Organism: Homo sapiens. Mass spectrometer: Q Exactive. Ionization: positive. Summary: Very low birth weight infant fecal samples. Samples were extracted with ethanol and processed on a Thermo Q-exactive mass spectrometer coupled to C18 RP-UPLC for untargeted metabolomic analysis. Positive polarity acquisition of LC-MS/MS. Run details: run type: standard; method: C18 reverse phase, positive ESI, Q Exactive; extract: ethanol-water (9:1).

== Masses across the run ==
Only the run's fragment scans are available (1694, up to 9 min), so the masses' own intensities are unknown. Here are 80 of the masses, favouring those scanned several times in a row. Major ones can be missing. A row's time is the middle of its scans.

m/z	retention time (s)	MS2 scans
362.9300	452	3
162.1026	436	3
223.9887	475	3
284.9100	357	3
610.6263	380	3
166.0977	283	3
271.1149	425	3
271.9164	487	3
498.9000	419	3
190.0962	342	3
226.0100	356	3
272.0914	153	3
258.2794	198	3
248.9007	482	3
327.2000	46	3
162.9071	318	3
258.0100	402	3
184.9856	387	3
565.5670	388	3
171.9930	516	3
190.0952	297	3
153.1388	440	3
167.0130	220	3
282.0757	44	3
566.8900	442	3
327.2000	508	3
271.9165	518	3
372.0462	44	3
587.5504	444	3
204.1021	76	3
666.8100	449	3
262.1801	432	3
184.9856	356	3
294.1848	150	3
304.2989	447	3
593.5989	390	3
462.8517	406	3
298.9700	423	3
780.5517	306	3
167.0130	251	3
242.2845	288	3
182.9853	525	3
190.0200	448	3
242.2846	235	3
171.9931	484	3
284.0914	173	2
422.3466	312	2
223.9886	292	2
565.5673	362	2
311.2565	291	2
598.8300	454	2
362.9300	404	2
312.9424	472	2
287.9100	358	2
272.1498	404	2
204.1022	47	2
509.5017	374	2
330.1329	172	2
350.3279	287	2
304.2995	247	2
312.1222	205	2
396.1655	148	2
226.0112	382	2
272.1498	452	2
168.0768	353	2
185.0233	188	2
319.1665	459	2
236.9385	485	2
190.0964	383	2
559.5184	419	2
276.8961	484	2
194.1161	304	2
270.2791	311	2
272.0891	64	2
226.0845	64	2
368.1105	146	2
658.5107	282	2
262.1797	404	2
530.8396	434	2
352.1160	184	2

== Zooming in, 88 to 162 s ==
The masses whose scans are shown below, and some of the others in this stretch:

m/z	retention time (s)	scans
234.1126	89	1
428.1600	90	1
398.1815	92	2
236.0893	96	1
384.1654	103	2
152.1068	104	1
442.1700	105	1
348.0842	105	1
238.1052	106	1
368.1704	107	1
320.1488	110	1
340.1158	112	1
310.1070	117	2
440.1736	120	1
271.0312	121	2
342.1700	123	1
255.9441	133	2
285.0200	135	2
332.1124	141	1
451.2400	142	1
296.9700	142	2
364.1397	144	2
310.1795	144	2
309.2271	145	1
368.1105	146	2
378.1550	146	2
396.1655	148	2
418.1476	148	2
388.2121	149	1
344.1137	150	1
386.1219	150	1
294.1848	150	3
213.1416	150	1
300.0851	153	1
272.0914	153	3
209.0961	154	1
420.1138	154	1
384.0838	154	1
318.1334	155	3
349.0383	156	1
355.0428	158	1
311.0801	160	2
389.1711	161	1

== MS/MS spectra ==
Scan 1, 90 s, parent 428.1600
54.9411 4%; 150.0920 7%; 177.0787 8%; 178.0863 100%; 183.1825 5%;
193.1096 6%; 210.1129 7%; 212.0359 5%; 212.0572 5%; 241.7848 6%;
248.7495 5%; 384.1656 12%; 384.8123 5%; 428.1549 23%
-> Formula candidates: C25H22N3O4+ 0.16.

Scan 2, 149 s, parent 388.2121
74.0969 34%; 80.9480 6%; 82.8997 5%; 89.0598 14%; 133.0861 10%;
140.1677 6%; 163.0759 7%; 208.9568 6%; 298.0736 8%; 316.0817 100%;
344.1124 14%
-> Best ion formula, uncertain: C22H30NO5+. The call may need more than this one scan. Some main peaks are unassigned, so the spectrum may be mixed.

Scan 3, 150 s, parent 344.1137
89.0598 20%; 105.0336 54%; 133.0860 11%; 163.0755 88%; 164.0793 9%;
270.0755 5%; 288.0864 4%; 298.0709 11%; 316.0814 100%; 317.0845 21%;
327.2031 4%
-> Likely formula C18H17NO6 ([M+H]+, ion C18H18NO6+). This scan alone may not settle the call. (p = 0.72).
Assigned peaks:
- 89.0598 C4H9O2+
- 105.0336 C7H5O+
- 163.0755 C10H11O2+
- 270.0755 C15H12NO4+
- 298.0709 C16H12NO5+
- 316.0814 C16H14NO6+

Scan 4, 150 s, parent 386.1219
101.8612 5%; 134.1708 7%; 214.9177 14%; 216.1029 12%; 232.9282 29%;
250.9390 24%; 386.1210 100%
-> Best ion formula, uncertain: C18H21NNaO7+. Another ion of the same compound would help confirm this.

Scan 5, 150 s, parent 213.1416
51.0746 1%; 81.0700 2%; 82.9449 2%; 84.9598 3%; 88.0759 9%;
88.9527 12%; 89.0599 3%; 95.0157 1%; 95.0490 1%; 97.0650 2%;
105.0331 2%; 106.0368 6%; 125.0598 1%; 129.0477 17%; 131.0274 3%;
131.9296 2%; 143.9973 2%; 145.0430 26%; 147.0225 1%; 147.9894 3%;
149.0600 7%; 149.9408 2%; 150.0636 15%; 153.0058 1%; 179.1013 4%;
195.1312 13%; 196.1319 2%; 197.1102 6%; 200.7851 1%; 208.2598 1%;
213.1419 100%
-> Losses from the precursor: H2O to 195.1312. Small ions: 81.0700 C6H9+.

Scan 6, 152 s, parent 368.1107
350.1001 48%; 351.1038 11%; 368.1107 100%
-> Best ion formula, uncertain: C18H19NNaO6+. This scan alone may not settle the call. (p = 0.70).
Assigned peaks:
- 350.1001 C18H17NNaO5+
- 368.1107 C18H19NNaO6+ (precursor)

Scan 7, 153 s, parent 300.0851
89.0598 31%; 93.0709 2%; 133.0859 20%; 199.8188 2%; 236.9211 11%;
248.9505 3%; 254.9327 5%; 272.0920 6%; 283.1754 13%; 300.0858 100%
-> Small ions: 93.0709 C7H9+, 89.0598 C4H9O2+.

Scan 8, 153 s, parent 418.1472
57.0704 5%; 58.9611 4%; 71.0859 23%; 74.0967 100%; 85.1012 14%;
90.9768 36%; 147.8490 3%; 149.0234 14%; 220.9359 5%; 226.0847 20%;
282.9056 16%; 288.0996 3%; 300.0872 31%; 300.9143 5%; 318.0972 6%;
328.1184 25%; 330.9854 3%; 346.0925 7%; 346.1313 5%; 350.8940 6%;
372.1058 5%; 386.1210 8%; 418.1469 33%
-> Small ions: 85.1012 C6H13+, 74.0967 C4H12N+, 71.0859 C5H11+, 57.0704 C4H9+.

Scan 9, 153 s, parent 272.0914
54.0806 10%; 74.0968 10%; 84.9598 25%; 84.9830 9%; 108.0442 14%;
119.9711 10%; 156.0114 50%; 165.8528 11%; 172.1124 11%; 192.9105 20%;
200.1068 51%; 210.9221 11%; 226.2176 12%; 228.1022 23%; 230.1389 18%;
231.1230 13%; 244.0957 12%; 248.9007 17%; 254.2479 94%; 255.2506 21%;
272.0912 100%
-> Best ion formula, uncertain: C15H14NO4+. May be an in-source fragment. Some main peaks are unassigned, so the spectrum may be mixed.

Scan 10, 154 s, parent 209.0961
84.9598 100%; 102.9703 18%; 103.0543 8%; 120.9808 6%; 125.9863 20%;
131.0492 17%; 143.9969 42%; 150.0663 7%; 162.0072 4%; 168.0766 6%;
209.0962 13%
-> Probably not a sample metabolite as such: calcium adduct ion, CaC9H17N2O+. (p = 0.62)

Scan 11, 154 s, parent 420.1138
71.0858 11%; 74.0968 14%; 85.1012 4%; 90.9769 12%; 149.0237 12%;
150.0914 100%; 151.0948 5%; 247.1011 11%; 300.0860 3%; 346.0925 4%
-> Small ions: 74.0968 C4H12N+, 71.0858 C5H11+.

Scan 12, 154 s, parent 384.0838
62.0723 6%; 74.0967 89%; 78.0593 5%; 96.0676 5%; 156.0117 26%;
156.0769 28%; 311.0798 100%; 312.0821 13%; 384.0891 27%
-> Level 4: C16H15F2N3O4S | [M+H]+.
Assigned peaks:
- 74.0967 C4H12N+

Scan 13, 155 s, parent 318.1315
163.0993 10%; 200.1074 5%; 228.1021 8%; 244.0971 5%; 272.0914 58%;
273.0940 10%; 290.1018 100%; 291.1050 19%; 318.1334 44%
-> Likely formula C17H19NO5 ([M+H]+, ion C17H20NO5+). (p = 0.88).
Assigned peaks:
- 200.1074 C13H14NO+
- 228.1021 C14H14NO2+
- 244.0971 C14H14NO3+
- 272.0914 C15H14NO4+
- 290.1018 C15H16NO5+
- 318.1334 C17H20NO5+ (precursor)

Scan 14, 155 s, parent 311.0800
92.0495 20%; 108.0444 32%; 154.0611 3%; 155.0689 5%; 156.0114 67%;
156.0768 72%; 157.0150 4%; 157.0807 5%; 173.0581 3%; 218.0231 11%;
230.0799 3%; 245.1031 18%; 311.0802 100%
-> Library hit: Sulfadimethoxine; C12H14N4O4S; [M+H]+; COc1cc(NS(=O)(=O)c2ccc(N)cc2)nc(OC)n1. Could also be Sulfadoxine (COc1ncnc(NS(=O)(=O)c2ccc(N)cc2)c1OC).
Assigned peaks:
- 92.0495 C6H6N+
- 108.0444 C6H6NO+
- 154.0611 C6H8N3O2+
- 156.0114 C6H6NO2S+
- 156.0768 C6H10N3O2+
- 218.0231 C6H8N3O4S+
- 245.1031 C12H13N4O2+
- 311.0802 C12H15N4O4S+ (precursor)

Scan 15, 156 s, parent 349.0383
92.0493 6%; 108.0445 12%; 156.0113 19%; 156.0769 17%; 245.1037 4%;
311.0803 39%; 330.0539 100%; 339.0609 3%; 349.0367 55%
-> Appears at about the same time as scan 14, and together they fit one molecule, C12H14N4O4S, as [M+H]+ there and [M+K]+ here. That would make the ion C12H14KN4O4S+.

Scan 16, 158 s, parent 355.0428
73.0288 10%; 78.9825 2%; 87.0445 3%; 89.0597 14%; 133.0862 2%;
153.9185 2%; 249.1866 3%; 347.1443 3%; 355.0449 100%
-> Appears at about the same time as scan 14, and together they fit one molecule, C12H14N4O4S, as [M+H]+ there and [M+2Na-H]+ here. Without that clue: Small ions: 89.0597 C4H9O2+, 87.0445 C4H7O2+, 73.0288 C3H5O2+.

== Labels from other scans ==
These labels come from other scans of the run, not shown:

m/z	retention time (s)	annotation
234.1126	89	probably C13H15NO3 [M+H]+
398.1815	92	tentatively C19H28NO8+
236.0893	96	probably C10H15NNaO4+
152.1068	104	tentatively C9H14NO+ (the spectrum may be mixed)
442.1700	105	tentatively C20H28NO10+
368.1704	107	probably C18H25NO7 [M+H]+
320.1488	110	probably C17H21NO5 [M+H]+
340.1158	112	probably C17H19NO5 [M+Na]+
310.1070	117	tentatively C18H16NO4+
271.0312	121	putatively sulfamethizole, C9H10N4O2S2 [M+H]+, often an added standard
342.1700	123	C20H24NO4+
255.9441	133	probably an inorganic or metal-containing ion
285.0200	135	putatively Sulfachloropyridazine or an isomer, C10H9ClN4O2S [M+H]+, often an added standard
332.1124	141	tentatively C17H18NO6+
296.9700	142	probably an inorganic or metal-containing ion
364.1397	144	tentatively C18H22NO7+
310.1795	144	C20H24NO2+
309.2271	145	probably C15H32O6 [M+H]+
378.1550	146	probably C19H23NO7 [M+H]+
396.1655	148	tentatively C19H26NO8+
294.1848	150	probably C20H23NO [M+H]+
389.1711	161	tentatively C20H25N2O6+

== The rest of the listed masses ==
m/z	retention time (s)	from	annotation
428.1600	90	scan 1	not assigned
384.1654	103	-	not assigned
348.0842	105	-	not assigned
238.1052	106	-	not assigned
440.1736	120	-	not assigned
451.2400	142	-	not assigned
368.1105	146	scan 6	tentatively C18H19NNaO6+
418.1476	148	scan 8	not assigned
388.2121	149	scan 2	tentatively C22H30NO5+ (the spectrum may be mixed)
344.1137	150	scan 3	probably C18H17NO6 [M+H]+
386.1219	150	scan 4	tentatively C18H21NNaO7+
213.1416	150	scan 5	not assigned
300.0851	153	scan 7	not assigned
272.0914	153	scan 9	tentatively C15H14NO4+ (the spectrum may be mixed)
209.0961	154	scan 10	probably a calcium adduct ion
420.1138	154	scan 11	not assigned
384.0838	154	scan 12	probably C16H15F2N3O4S [M+H]+
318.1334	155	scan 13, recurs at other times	probably C17H19NO5 [M+H]+ (perhaps background, or a peak's tail)
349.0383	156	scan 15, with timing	probably [M+K]+ of the molecule that gives 311.0801 (putatively Sulfadimethoxine or an isomer), often an added standard
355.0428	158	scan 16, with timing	probably [M+2Na-H]+ of the molecule that gives 311.0801 (putatively Sulfadimethoxine or an isomer), often an added standard
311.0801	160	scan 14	putatively Sulfadimethoxine or an isomer, C12H14N4O4S [M+H]+, often an added standard

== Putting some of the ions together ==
- At 160 s, 3 masses probably come from one molecule, putatively Sulfadimethoxine or an isomer (C12H14N4O4S), often an added standard: 311.0801 [M+H]+, 349.0383 [M+K]+ and 355.0428 [M+2Na-H]+.